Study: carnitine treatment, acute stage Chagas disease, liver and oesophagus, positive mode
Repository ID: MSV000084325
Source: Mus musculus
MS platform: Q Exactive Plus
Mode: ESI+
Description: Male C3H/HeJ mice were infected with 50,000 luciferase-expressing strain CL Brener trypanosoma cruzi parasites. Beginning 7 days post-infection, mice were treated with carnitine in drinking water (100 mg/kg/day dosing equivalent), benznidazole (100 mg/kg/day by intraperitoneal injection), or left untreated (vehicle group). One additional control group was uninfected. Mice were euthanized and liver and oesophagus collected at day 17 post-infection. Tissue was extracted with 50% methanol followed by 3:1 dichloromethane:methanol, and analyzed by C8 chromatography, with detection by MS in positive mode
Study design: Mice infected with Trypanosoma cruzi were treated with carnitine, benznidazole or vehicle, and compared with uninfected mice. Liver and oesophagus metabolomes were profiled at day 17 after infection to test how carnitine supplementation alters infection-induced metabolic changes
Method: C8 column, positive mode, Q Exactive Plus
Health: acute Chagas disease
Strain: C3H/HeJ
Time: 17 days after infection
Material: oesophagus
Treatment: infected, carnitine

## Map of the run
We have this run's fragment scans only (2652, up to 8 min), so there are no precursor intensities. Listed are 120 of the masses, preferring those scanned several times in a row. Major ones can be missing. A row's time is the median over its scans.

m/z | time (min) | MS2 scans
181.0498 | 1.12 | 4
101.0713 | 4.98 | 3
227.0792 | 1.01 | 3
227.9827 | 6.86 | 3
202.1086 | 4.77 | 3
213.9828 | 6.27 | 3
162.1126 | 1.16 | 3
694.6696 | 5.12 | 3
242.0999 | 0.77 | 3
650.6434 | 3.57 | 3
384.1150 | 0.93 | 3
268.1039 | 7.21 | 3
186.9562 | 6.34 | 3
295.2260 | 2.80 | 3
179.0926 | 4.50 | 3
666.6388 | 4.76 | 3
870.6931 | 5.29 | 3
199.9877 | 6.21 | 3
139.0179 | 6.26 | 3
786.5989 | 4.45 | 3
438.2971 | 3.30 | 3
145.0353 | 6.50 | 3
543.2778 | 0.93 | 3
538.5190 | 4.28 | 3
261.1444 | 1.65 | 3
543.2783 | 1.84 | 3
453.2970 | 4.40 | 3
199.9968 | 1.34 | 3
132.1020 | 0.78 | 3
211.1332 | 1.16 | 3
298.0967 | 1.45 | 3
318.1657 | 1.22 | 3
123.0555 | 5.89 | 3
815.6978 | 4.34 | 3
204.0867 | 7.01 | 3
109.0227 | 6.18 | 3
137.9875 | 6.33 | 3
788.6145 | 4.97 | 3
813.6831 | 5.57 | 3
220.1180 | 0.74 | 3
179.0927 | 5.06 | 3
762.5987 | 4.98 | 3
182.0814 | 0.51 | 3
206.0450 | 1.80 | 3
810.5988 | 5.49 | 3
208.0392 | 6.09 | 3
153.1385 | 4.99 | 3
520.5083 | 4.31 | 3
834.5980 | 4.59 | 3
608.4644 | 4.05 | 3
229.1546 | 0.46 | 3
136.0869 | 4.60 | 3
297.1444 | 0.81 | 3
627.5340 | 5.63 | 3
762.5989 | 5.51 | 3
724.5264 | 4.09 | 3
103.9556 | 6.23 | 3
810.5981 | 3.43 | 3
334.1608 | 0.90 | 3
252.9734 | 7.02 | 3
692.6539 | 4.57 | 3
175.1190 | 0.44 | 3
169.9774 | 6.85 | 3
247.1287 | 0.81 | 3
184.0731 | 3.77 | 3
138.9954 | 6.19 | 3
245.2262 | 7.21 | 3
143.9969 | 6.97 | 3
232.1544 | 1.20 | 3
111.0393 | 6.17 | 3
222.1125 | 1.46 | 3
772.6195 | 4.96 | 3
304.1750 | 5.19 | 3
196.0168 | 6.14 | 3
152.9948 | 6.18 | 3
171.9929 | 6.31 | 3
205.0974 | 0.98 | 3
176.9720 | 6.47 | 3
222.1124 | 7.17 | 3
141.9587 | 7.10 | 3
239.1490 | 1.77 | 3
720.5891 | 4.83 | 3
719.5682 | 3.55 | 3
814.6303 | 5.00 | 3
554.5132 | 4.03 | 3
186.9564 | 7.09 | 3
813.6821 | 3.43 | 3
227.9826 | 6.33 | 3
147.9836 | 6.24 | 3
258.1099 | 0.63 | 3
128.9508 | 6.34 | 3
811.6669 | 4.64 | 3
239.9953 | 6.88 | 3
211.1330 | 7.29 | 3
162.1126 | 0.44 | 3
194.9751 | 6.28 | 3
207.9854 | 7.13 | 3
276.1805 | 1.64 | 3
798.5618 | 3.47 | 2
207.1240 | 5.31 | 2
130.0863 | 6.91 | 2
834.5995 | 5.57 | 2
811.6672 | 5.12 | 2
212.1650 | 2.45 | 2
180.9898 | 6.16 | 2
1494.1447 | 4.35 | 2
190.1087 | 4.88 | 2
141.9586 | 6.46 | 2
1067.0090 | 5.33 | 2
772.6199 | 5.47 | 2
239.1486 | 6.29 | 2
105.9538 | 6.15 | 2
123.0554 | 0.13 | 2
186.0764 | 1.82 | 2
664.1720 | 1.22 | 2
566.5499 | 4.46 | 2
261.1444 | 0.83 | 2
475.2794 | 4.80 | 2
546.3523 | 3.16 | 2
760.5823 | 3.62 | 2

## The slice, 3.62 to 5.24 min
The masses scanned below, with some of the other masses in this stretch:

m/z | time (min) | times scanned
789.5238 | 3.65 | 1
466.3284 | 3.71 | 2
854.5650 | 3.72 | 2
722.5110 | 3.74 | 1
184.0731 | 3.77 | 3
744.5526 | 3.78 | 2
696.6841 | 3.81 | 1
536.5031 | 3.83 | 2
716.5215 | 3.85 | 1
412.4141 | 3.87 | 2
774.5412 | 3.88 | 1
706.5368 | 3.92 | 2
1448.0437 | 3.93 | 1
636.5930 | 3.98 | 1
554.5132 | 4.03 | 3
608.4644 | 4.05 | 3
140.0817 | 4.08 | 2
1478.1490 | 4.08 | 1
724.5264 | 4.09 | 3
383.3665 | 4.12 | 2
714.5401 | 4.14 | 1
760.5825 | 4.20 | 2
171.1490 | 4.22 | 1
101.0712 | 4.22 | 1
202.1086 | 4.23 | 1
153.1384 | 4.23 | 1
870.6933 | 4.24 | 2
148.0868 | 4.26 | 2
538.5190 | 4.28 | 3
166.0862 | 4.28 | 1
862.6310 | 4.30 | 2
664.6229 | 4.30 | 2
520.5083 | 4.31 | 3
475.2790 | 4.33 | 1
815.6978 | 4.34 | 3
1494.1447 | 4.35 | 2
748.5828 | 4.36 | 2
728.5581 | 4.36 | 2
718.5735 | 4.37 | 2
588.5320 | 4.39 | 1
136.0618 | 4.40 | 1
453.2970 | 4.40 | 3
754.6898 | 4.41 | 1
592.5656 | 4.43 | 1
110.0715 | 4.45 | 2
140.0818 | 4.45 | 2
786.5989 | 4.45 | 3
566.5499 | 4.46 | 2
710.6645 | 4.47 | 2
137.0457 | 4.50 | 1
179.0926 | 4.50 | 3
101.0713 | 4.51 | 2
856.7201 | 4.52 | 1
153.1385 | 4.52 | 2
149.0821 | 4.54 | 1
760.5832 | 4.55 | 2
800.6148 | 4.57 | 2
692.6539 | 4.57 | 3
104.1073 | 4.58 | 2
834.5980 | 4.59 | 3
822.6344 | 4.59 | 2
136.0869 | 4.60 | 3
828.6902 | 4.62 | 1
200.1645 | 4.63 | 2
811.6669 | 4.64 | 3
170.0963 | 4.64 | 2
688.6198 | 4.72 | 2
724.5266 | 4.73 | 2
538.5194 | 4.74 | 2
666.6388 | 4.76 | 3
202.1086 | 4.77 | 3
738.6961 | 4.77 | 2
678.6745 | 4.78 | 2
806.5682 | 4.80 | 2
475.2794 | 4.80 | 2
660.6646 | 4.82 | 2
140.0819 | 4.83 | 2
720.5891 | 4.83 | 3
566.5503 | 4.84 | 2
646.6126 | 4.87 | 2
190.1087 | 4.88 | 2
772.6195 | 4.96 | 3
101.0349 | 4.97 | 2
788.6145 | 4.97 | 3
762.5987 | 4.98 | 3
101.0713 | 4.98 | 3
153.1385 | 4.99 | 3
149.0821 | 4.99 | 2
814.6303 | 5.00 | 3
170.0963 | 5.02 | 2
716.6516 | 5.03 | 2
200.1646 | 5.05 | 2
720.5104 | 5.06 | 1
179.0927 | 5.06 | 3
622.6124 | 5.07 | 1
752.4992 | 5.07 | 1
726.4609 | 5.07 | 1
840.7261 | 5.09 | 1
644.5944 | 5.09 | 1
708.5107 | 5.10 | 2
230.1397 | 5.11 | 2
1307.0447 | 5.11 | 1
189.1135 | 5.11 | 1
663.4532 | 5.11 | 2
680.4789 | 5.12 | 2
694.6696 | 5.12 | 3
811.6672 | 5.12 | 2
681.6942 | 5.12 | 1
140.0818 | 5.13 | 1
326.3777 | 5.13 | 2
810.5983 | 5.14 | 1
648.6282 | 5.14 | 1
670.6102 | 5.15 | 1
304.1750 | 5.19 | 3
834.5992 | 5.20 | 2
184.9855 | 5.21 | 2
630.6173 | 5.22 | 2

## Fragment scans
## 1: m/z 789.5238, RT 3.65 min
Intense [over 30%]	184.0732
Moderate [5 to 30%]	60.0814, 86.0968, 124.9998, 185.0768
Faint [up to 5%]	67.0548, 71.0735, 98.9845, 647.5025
Tentative composition C45H75NO8P+. What was isolated is the M+1 isotope of that ion.

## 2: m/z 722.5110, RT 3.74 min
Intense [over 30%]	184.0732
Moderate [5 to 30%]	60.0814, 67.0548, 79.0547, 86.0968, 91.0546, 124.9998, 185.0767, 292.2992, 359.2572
Tentative composition C41H73NO7P+. Likely class: Glycerophospholipids.
Annotated peaks: 60.0814 C3H10N+ | 67.0548 C5H7+ | 79.0547 C6H7+ | 86.0968 C5H12N+ | 91.0546 C7H7+ | 124.9998 C2H6O4P+ | 184.0732 C5H15NO4P+ | 292.2992 C20H38N+ | 359.2572 C23H35O3+

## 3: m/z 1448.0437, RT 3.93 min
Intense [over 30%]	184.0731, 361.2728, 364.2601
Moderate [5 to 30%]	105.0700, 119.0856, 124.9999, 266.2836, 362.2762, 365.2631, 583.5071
Likely the lipid PE O-36:5 (C41H74NO7P, [2M+H]+). This ion alone may not settle the call.
Annotated peaks: 105.0700 C8H9+ | 119.0856 C9H11+ | 124.9999 C2H6O4P+ | 184.0731 C5H15NO4P+ | 266.2836 C18H36N+ | 361.2728 C23H37O3+ | 364.2601 C18H39NO4P+

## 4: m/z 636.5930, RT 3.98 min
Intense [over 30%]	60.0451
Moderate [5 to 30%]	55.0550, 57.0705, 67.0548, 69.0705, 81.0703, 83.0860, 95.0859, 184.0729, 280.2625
Likely formula C40H77NO4 ([M+H]+, ion C40H78NO4+).
Annotated peaks: 55.0550 C4H7+ | 57.0705 C4H9+ | 60.0451 C2H6NO+ | 67.0548 C5H7+ | 69.0705 C5H9+ | 81.0703 C6H9+ | 83.0860 C6H11+ | 95.0859 C7H11+

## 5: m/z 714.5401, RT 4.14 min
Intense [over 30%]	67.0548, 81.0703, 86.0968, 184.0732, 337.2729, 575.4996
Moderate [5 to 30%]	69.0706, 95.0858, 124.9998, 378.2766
Tentative composition C38H78NNaO7P+. This ion alone may not settle the call.
Annotated peaks: 67.0548 C5H7+ | 69.0706 C5H9+ | 81.0703 C6H9+ | 86.0968 C5H12N+ | 95.0858 C7H11+ | 575.4996 C35H68NaO4+ (loss of C3H10NO3P)

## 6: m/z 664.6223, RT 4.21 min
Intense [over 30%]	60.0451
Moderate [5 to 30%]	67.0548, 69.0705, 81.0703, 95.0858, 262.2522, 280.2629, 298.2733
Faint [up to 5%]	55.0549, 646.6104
Tentatively the lipid Cer 42:2;O3 (C42H81NO4, [M+H]+).
Annotated peaks: 55.0549 C4H7+ | 60.0451 C2H6NO+ | 67.0548 C5H7+ | 69.0705 C5H9+ | 81.0703 C6H9+ | 95.0858 C7H11+ | 262.2522 C18H32N+ | 280.2629 C18H34NO+ | 298.2733 C18H36NO2+

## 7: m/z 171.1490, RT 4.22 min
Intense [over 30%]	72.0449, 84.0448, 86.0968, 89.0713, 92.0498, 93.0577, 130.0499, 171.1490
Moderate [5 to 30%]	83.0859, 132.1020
Likely formula C9H18N2O ([M+H]+, ion C9H19N2O+).
Annotated peaks: 72.0449 C3H6NO+ (loss of C6H13N) | 83.0859 C6H11+ (loss of C3H8N2O) | 84.0448 C4H6NO+ (loss of C5H13N) | 86.0968 C5H12N+ (loss of C4H7NO) | 89.0713 C3H9N2O+ (loss of C6H10) | 92.0498 C6H6N+ | 93.0577 C6H7N+• | 171.1490 precursor
Structure candidates for C9H18N2O [M+H]+, most likely first: 3-Cyclohexyl-1,1-dimethylurea, CN(C)C(=O)NC1CCCCC1: 35% | other: 65%

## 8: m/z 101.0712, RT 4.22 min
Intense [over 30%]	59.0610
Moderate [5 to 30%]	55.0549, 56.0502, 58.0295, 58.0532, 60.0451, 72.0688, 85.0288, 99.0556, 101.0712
Likely formula C4H8N2O ([M+H]+, ion C4H9N2O+).
Annotated peaks: 56.0502 C3H6N+ (loss of CH3NO) | 58.0295 C2H4NO+ (loss of C2H5N) | 59.0610 C2H7N2+ (loss of C2H2O) | 60.0451 C2H6NO+ (loss of C2H3N) | 101.0712 precursor

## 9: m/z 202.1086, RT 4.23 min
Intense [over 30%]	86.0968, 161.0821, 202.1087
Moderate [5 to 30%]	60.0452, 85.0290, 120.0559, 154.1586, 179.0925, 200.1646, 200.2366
Composition C10H12N5+; not identified further. A better scan would help confirm this.
Annotated peaks: 120.0559 C6H6N3+ (loss of C4H6N2) | 161.0821 C8H9N4+ (loss of C2H3N) | 202.1087 precursor

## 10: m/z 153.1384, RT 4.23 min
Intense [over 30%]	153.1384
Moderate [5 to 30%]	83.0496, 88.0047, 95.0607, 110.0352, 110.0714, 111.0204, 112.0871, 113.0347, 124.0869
Tentative composition C9H17N2+. A better scan would help confirm this.

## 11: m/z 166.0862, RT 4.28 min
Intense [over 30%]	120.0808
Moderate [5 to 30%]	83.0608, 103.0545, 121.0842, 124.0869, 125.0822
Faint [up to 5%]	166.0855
[M+H]+ of C9H11NO2, probably Phenylalanine, NC(Cc1ccccc1)C(=O)O. Likely class: Carboxylic acids and derivatives.
Annotated peaks: 103.0545 C8H7+ (loss of CH5NO2) | 120.0808 C8H10N+ phenylalanine immonium | 166.0855 precursor
Structure candidates for C9H11NO2 [M+H]+, most likely first: Phenylalanine, NC(Cc1ccccc1)C(=O)O: 90% | other: 10%

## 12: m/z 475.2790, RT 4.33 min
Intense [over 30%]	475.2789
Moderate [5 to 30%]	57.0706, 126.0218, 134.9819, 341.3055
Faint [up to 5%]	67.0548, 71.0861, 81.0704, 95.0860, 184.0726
Likely CCCCCCCCCCCCCCCCCC(=O)OCC(O)COP(=O)(O)OC or a close isomer (C22H45O7P, [M+Na]+). Likely class: Glycerophospholipids.
Annotated peaks: 57.0706 C4H9+ | 67.0548 C5H7+ | 71.0861 C5H11+ | 81.0704 C6H9+ | 95.0860 C7H11+ | 134.9819 CH5NaO4P+ | 341.3055 C21H41O3+ (loss of CH4NaO4P) | 475.2789 precursor

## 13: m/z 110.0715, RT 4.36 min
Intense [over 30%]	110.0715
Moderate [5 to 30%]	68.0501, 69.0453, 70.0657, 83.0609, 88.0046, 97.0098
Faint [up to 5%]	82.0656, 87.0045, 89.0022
Composition C5H8N3+; not identified further.

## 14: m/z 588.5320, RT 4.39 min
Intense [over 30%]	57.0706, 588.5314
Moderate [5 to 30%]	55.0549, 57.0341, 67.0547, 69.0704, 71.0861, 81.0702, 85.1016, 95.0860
Tentatively the lipid Cer 36:1;O2 (C36H71NO3, [M+Na]+).
Annotated peaks: 55.0549 C4H7+ | 57.0341 C3H5O+ | 57.0706 C4H9+ | 67.0547 C5H7+ | 69.0704 C5H9+ | 71.0861 C5H11+ | 81.0702 C6H9+ | 85.1016 C6H13+ | 95.0860 C7H11+ | 588.5314 precursor

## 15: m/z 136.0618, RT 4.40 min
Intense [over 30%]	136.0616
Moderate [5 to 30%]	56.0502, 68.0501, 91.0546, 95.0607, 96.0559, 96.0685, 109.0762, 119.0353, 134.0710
Composition C5H6N5+; not identified further.

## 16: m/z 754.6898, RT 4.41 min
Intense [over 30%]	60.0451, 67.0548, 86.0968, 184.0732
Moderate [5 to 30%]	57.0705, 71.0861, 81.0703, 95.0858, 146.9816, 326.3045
Small ions: 95.0858 C7H11+, 86.0968 C5H12N+, 81.0703 C6H9+, 71.0861 C5H11+, 67.0548 C5H7+, 60.0451 C2H6NO+, 57.0705 C4H9+.

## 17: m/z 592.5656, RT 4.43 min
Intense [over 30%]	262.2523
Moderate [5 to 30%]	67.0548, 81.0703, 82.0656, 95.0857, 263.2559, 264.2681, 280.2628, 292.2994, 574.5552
Tentatively the lipid Cer 38:2;O2 (C38H73NO3, [M+H]+).
Annotated peaks: 67.0548 C5H7+ | 81.0703 C6H9+ | 82.0656 C5H8N+ | 95.0857 C7H11+ | 262.2523 C18H32N+ | 264.2681 C18H34N+ | 280.2628 C18H34NO+ | 292.2994 C20H38N+ | 574.5552 C38H72NO2+ (loss of H2O)

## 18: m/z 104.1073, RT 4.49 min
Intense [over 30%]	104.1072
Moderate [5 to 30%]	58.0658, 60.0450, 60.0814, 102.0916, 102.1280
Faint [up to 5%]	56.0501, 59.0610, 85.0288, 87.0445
Tentative composition C5H14NO+. Possibly formed in the source.
Annotated peaks: 56.0501 C3H6N+ | 58.0658 C3H8N+ (loss of C2H6O) | 60.0450 C2H6NO+ (loss of C3H8) | 60.0814 C3H10N+ (loss of C2H4O) | 104.1072 precursor

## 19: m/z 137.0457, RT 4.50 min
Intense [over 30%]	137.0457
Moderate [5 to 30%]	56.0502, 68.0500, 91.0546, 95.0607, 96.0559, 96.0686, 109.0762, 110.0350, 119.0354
Likely formula C5H4N4O ([M+H]+, ion C5H5N4O+).

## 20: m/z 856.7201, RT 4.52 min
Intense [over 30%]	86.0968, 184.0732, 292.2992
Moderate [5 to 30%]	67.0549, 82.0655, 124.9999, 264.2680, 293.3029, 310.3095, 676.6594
Tentative composition C49H99N3O6P+. This ion alone may not settle the call.
Annotated peaks: 67.0549 C5H7+ | 82.0655 C5H8N+ | 86.0968 C5H12N+ | 124.9999 C2H6O4P+ | 184.0732 C5H15NO4P+ | 264.2680 C18H34N+ | 292.2992 C20H38N+ | 310.3095 C20H40NO+ | 676.6594 C44H86NO3+ (loss of C5H13N2O3P)

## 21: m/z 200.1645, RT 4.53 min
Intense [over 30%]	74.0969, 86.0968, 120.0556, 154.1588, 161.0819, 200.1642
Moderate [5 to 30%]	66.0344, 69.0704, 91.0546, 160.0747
Likely formula C11H21NO2 ([M+H]+, ion C11H22NO2+).
Annotated peaks: 66.0344 C4H4N+ | 69.0704 C5H9+ (loss of C6H13NO2) | 74.0969 C4H12N+ (loss of C7H10O2) | 86.0968 C5H12N+ (loss of C6H10O2) | 91.0546 C7H7+ | 154.1588 C10H20N+ (loss of CH2O2) | 200.1642 precursor

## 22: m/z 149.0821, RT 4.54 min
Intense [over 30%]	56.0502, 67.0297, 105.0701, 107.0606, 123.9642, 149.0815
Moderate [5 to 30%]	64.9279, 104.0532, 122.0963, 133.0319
Likely formula C7H8N4 ([M+H]+, ion C7H9N4+).

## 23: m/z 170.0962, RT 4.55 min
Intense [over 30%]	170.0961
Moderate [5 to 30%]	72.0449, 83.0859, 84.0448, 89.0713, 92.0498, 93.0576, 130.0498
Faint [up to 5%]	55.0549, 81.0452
Composition C12H12N+; not identified further.

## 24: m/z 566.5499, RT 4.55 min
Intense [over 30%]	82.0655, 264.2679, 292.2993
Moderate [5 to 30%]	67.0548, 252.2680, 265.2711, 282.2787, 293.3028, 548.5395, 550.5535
Appears at about the same time as scan 14, and the two masses fit one molecule, C36H71NO3, as [M+Na]+ there and [M+H]+ here. Cer 36:1;O2, C36H71NO3, [M+H]+; ceramide by its class-specific fragments. Sum composition; the individual chains are not resolved.
Annotated peaks: 67.0548 C5H7+ | 82.0655 C5H8N+ | 252.2680 C17H34N+ | 264.2679 C18H34N+ | 282.2787 C18H36NO+ | 292.2993 C20H38N+ | 548.5395 C36H70NO2+ (loss of H2O)

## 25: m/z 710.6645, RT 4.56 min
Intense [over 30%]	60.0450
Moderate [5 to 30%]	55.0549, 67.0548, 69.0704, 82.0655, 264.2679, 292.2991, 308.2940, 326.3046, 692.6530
Tentatively the lipid Cer 44:1;O4 (C44H87NO5, [M+H]+).
Annotated peaks: 55.0549 C4H7+ | 60.0450 C2H6NO+ | 67.0548 C5H7+ | 69.0704 C5H9+ | 82.0655 C5H8N+ | 264.2679 C18H34N+ | 292.2991 C20H38N+ | 308.2940 C20H38NO+ | 326.3046 C20H40NO2+ | 692.6530 C44H86NO4+ (loss of H2O)

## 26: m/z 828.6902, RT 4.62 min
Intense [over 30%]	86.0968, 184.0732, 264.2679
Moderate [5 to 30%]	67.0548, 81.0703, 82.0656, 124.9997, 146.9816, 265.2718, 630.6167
Small ions: 86.0968 C5H12N+, 82.0656 C5H8N+, 81.0703 C6H9+, 67.0548 C5H7+.

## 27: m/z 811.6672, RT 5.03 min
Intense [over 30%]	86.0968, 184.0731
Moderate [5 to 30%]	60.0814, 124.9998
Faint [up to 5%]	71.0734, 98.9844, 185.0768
Likely the lipid SM 42:3;O2 (C47H91N2O6P, [M+H]+).
Annotated peaks: 60.0814 C3H10N+ | 86.0968 C5H12N+ | 98.9844 H4O4P+ | 124.9998 C2H6O4P+ | 184.0731 C5H15NO4P+

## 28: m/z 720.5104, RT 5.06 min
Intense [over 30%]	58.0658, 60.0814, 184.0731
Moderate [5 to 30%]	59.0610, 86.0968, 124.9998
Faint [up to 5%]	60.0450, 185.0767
Small ions: 86.0968 C5H12N+, 60.0814 C3H10N+, 59.0610 C2H7N2+, 58.0658 C3H8N+.

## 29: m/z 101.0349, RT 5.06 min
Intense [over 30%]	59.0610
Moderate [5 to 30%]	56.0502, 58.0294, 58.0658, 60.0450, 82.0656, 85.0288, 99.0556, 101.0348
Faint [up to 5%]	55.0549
Likely formula C3H4N2O2 ([M+H]+, ion C3H5N2O2+). Some main peaks are unassigned, so the spectrum may be mixed.

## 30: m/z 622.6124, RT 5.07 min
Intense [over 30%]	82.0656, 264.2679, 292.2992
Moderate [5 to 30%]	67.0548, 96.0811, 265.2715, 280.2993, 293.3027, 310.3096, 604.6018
Lipid: Cer 40:1;O2 (C40H79NO3, [M+H]+). Sum composition; the individual chains are not resolved.
Annotated peaks: 67.0548 C5H7+ | 82.0656 C5H8N+ | 96.0811 C6H10N+ | 264.2679 C18H34N+ | 280.2993 C19H38N+ | 292.2992 C20H38N+ | 310.3096 C20H40NO+ | 604.6018 C40H78NO2+ (loss of H2O)

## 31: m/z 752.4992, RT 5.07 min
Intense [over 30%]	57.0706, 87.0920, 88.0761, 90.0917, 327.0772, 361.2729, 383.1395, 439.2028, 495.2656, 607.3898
Small ions: 90.0917 C4H12NO+, 88.0761 C4H10NO+, 87.0920 C4H11N2+, 57.0706 C4H9+.

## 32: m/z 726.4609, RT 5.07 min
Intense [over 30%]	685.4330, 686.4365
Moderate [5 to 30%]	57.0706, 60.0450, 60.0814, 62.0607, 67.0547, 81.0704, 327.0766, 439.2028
Small ions: 81.0704 C6H9+, 67.0547 C5H7+, 62.0607 C2H8NO+, 60.0814 C3H10N+, 60.0450 C2H6NO+, 57.0706 C4H9+.

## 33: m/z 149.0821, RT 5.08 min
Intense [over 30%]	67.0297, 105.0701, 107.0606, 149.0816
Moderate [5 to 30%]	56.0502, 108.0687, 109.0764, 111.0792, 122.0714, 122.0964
Likely formula C7H8N4 ([M+H]+, ion C7H9N4+).
Annotated peaks: 56.0502 C3H6N+ (loss of C4H3N3) | 67.0297 C3H3N2+ (loss of C4H6N2) | 107.0606 C6H7N2+ (loss of CH2N2) | 108.0687 C6H8N2+• | 109.0764 C6H9N2+ (loss of CN2) | 122.0714 C6H8N3+ (loss of HCN) | 149.0816 precursor
Structure candidates for C7H8N4 [M+H]+, most likely first: (4,6-Dimethylpyrimidin-2-yl)cyanamide, Cc1cc(C)nc(NC#N)n1: 12% | 5,7-dimethyl-[1,2,4]triazolo[1,5-a]pyrimidine, Cc1cc(C)n2ncnc2n1: 5% | (2,6-dimethylpyrimidin-4-yl)cyanamide, Cc1cc(NC#N)nc(C)n1: 4% | other: 79%

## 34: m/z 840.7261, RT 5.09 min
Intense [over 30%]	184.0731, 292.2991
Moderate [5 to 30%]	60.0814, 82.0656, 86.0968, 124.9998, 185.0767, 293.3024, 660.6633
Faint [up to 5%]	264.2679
Small ions: 86.0968 C5H12N+, 82.0656 C5H8N+, 60.0814 C3H10N+.

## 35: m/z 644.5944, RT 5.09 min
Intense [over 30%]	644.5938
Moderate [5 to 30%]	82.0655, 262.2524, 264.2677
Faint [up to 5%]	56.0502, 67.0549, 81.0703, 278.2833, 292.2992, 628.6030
Comes out with scan 30, and together they fit one molecule, C40H79NO3, as [M+H]+ there and [M+Na]+ here. Tentatively the lipid Cer 40:1;O2 (C40H79NO3, [M+Na]+).
Annotated peaks: 56.0502 C3H6N+ | 67.0549 C5H7+ | 81.0703 C6H9+ | 82.0655 C5H8N+ | 262.2524 C18H32N+ | 264.2677 C16H35NNa+ | 644.5938 precursor

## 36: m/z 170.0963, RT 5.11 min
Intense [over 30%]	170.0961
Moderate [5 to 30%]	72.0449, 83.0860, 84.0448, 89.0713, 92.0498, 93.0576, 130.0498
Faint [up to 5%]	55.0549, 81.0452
Composition C12H12N+; not identified further.

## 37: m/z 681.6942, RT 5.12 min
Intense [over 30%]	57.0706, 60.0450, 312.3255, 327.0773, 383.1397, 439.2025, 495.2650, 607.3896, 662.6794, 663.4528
Small ions: 60.0450 C2H6NO+, 57.0706 C4H9+.

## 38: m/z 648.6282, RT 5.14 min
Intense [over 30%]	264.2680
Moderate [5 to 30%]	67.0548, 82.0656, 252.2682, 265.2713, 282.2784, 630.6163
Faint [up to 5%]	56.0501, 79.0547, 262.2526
ceramide; Cer 18:1;O2/24:1; C42H81NO3; [M+H]+. Double-bond positions are not determined.
Annotated peaks: 56.0501 C3H6N+ | 67.0548 C5H7+ | 82.0656 C5H8N+ | 252.2682 C17H34N+ | 264.2680 C18H34N+ | 282.2784 C18H36NO+ | 630.6163 C42H80NO2+ (loss of H2O)

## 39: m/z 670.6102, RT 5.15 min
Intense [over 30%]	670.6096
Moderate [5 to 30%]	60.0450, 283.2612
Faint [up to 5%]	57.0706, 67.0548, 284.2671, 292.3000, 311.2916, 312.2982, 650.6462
Comes out with scan 38, and the two masses fit one molecule, C42H81NO3, as [M+H]+ there and [M+Na]+ here. The ion is then C42H81NNaO3+.

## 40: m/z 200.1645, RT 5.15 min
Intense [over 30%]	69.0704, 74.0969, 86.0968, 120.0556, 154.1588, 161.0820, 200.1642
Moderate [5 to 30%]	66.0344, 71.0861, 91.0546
Likely formula C11H21NO2 ([M+H]+, ion C11H22NO2+).
Annotated peaks: 66.0344 C4H4N+ | 69.0704 C5H9+ (loss of C6H13NO2) | 71.0861 C5H11+ (loss of C6H11NO2) | 74.0969 C4H12N+ (loss of C7H10O2) | 86.0968 C5H12N+ (loss of C6H10O2) | 91.0546 C7H7+ | 154.1588 C10H20N+ (loss of CH2O2) | 200.1642 precursor

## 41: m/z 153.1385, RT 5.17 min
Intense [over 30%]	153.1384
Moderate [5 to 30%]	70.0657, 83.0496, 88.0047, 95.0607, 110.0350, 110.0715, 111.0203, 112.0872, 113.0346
Composition C9H17N2+; not identified further. A better scan would help confirm this.

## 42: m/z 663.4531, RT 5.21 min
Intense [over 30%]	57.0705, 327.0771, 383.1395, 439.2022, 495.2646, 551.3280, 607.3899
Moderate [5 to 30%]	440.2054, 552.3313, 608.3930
Tentative: Tris(2,4-di-tert-butylphenyl)phosphate (C42H63O4P, [M+H]+), CC(C)(C)c1ccc(OP(=O)(Oc2ccc(C(C)(C)C)cc2C(C)(C)C)Oc2ccc(C(C)(C)C)cc2C(C)(C)C)c(C(C)(C)C)c1, or a close isomer. Compound class: Organic phosphoric acids and derivatives.
Annotated peaks: 327.0771 C18H16O4P+ | 383.1395 C22H24O4P+ | 439.2022 C26H32O4P+ | 495.2646 C30H40O4P+ (loss of C12H24) | 551.3280 C34H48O4P+ (loss of C8H16) | 607.3899 C38H56O4P+ (loss of C4H8)

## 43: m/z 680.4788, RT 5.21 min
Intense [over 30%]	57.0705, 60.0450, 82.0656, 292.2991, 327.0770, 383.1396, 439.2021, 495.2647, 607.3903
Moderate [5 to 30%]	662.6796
Elutes with scan 42, and together they fit one molecule, C42H63O4P, as [M+H]+ there and [M+NH4]+ here. The ion is then C42H67NO4P+.
Annotated peaks: 57.0705 C4H9+ | 292.2991 C20H38N+ | 383.1396 C22H24O4P+ | 439.2021 C26H32O4P+ | 495.2647 C30H40O4P+ (loss of C12H27N) | 607.3903 C38H56O4P+ (loss of C4H11N)

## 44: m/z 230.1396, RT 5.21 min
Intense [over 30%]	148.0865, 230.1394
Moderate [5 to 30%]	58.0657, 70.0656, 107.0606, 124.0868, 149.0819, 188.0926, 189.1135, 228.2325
Likely formula C12H15N5 ([M+H]+, ion C12H16N5+). A better scan would help confirm this.
Annotated peaks: 58.0657 C3H8N+ (loss of C9H8N4) | 70.0656 C4H8N+ (loss of C8H8N4) | 107.0606 C6H7N2+ (loss of C6H9N3) | 124.0868 C6H10N3+ (loss of C6H6N2) | 148.0865 C8H10N3+ (loss of C4H6N2) | 149.0819 C7H9N4+ (loss of C5H7N) | 188.0926 C9H10N5+ (loss of C3H6) | 189.1135 C10H13N4+ (loss of C2H3N) | 230.1394 precursor

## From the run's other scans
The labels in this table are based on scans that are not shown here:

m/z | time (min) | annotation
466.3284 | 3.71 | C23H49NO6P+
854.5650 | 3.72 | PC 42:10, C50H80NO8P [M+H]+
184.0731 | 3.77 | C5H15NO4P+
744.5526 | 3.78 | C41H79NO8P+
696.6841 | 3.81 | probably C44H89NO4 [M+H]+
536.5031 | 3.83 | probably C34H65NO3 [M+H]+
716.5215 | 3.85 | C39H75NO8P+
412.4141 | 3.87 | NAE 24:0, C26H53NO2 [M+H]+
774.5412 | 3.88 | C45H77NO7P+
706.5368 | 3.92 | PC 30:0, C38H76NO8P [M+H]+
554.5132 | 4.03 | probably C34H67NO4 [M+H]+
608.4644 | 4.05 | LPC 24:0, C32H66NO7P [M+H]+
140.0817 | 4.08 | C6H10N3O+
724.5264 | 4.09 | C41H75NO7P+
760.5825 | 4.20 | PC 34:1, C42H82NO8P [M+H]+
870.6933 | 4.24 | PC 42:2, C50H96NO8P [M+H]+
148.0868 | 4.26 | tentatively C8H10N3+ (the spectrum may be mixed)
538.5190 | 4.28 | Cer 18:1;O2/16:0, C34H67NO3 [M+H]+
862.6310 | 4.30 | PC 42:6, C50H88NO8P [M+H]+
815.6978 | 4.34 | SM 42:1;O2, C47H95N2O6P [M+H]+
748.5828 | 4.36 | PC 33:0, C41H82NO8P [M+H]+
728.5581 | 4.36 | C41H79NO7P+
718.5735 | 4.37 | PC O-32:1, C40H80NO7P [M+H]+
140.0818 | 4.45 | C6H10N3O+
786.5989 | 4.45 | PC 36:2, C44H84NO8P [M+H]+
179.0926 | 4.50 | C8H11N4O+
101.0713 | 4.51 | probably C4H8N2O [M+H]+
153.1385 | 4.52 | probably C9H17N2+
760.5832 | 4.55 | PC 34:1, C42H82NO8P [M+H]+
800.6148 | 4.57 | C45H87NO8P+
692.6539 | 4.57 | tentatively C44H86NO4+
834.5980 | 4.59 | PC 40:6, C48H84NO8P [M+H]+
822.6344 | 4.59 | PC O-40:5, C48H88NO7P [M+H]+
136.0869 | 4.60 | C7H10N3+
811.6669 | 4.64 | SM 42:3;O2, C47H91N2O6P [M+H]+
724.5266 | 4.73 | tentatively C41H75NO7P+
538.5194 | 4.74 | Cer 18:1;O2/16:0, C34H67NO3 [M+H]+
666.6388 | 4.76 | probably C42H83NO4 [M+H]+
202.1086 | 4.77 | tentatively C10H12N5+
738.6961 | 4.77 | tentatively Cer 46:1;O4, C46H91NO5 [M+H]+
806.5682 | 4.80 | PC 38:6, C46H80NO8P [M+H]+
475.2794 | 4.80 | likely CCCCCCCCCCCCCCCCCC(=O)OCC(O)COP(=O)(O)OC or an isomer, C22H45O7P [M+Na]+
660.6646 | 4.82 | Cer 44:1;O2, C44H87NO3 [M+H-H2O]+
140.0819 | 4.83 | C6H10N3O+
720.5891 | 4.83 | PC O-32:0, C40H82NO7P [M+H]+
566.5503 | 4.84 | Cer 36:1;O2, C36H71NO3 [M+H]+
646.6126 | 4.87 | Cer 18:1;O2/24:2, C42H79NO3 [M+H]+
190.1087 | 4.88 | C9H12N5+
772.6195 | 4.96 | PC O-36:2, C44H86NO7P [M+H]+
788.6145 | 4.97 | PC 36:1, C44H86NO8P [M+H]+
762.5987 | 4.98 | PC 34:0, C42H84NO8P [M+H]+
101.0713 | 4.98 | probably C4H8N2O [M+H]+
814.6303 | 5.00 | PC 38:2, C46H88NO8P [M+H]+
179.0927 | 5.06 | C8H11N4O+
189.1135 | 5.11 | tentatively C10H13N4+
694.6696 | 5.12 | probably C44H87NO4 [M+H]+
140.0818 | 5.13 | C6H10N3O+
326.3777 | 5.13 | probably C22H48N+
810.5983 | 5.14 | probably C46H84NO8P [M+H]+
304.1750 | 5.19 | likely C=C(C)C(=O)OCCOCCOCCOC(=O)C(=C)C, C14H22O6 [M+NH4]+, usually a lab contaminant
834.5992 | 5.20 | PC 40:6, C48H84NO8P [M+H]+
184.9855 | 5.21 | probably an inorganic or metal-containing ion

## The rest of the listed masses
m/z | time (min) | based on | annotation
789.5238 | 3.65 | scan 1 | perhaps an isotope peak of C45H75NO8P+
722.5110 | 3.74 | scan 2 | tentatively C41H73NO7P+
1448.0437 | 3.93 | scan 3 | likely PE O-36:5, C41H74NO7P [2M+H]+
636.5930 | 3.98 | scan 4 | probably C40H77NO4 [M+H]+
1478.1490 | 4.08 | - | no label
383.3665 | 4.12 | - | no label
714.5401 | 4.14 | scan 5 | tentatively C38H78NNaO7P+
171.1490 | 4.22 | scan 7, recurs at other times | probably C9H18N2O [M+H]+ (perhaps background, or a peak's tail)
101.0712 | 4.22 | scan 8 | probably C4H8N2O [M+H]+
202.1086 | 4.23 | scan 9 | probably C10H12N5+
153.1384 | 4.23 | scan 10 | tentatively C9H17N2+
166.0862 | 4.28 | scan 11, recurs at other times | likely Phenylalanine, C9H11NO2 [M+H]+ (perhaps background, or a peak's tail)
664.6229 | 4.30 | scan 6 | tentatively Cer 42:2;O3, C42H81NO4 [M+H]+
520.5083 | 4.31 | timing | probably [M+H-H2O]+ of the molecule that gives 538.5190 (Cer 18:1;O2/16:0)
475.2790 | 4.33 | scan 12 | likely CCCCCCCCCCCCCCCCCC(=O)OCC(O)COP(=O)(O)OC or an isomer, C22H45O7P [M+Na]+
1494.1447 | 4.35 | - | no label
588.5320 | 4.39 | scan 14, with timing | probably [M+Na]+ of the molecule that gives 566.5499 (Cer 36:1;O2)
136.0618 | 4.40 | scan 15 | probably C5H6N5+
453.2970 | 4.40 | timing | probably [M+H]+ of the molecule that gives 475.2790 (likely CCCCCCCCCCCCCCCCCC(=O)OCC(O)COP(=O)(O)OC or an isomer)
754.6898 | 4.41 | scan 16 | no label
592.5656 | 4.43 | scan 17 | tentatively Cer 38:2;O2, C38H73NO3 [M+H]+
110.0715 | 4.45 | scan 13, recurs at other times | probably C5H8N3+ (perhaps background, or a peak's tail)
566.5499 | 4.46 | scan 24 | Cer 36:1;O2, C36H71NO3 [M+H]+
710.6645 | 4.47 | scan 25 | tentatively Cer 44:1;O4, C44H87NO5 [M+H]+
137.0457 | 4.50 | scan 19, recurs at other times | probably C5H4N4O [M+H]+ (perhaps background, or a peak's tail)
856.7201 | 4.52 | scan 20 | tentatively C49H99N3O6P+
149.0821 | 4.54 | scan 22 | probably C7H8N4 [M+H]+
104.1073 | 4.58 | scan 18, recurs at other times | tentatively C5H14NO+ (perhaps background, or a peak's tail)
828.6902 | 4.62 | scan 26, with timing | probably [M+NH4]+ of the molecule that gives 811.6669 (SM 42:3;O2)
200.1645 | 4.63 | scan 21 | probably C11H21NO2 [M+H]+
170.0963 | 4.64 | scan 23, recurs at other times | probably C12H12N+ (perhaps background, or a peak's tail)
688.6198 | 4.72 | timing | probably [M+Na]+ of the molecule that gives 666.6388 (C42H83NO4)
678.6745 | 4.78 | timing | probably [M+H]+ of the molecule that gives 660.6646 (Cer 44:1;O2)
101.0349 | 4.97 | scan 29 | probably C3H4N2O2 [M+H]+ (the spectrum may be mixed)
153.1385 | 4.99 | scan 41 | probably C9H17N2+
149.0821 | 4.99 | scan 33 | probably C7H8N4 [M+H]+
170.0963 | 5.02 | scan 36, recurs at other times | probably C12H12N+ (perhaps background, or a peak's tail)
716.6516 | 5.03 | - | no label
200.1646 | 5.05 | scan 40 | probably C11H21NO2 [M+H]+
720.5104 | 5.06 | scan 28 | no label
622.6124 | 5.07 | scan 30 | Cer 40:1;O2, C40H79NO3 [M+H]+
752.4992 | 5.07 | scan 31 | no label
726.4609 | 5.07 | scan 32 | no label
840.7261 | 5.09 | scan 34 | no label
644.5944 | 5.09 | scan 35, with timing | probably [M+Na]+ of the molecule that gives 622.6124 (Cer 40:1;O2)
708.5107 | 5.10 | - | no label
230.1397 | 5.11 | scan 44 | probably C12H15N5 [M+H]+
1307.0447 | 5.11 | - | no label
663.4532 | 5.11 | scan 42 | tentatively Tris(2,4-di-tert-butylphenyl)phosphate or an isomer, C42H63O4P [M+H]+, usually a lab contaminant
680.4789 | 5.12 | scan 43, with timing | probably [M+NH4]+ of the molecule that gives 663.4532 (tentatively Tris(2,4-di-tert-butylphenyl)phosphate or an isomer), usually a lab contaminant
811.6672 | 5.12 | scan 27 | likely SM 42:3;O2, C47H91N2O6P [M+H]+
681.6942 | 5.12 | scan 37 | no label
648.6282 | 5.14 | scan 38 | Cer 18:1;O2/24:1, C42H81NO3 [M+H]+
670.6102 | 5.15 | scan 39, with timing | probably [M+Na]+ of the molecule that gives 648.6282 (Cer 18:1;O2/24:1)
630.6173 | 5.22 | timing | probably [M+H-H2O]+ of the molecule that gives 648.6282 (Cer 18:1;O2/24:1)

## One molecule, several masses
- At 4.28 min, 2 masses probably come from one molecule, Cer 18:1;O2/16:0 (C34H67NO3): 538.5190 [M+H]+ and 520.5083 [M+H-H2O]+.
- At 4.33 min, 2 masses probably come from one molecule, likely CCCCCCCCCCCCCCCCCC(=O)OCC(O)COP(=O)(O)OC or an isomer (C22H45O7P): 475.2790 [M+Na]+ and 453.2970 [M+H]+.
- At 4.46 min, 2 masses probably come from one molecule, Cer 36:1;O2 (C36H71NO3): 566.5499 [M+H]+ and 588.5320 [M+Na]+.
- At 4.64 min, 2 masses probably come from one molecule, SM 42:3;O2 (C47H91N2O6P): 811.6669 [M+H]+ and 828.6902 [M+NH4]+.
- At 4.76 min, 2 masses probably come from one molecule, C42H83NO4: 666.6388 [M+H]+ and 688.6198 [M+Na]+.
- At 4.82 min, 2 masses probably come from one molecule, Cer 44:1;O2 (C44H87NO3): 660.6646 [M+H-H2O]+ and 678.6745 [M+H]+.
- At 5.07 min, 2 masses probably come from one molecule, Cer 40:1;O2 (C40H79NO3): 622.6124 [M+H]+ and 644.5944 [M+Na]+.
- At 5.11 min, 2 masses probably come from one molecule, tentatively Tris(2,4-di-tert-butylphenyl)phosphate or an isomer (C42H63O4P), usually a lab contaminant: 663.4532 [M+H]+ and 680.4789 [M+NH4]+.
- At 5.14 min, 3 masses probably come from one molecule, Cer 18:1;O2/24:1 (C42H81NO3): 648.6282 [M+H]+, 670.6102 [M+Na]+ and 630.6173 [M+H-H2O]+.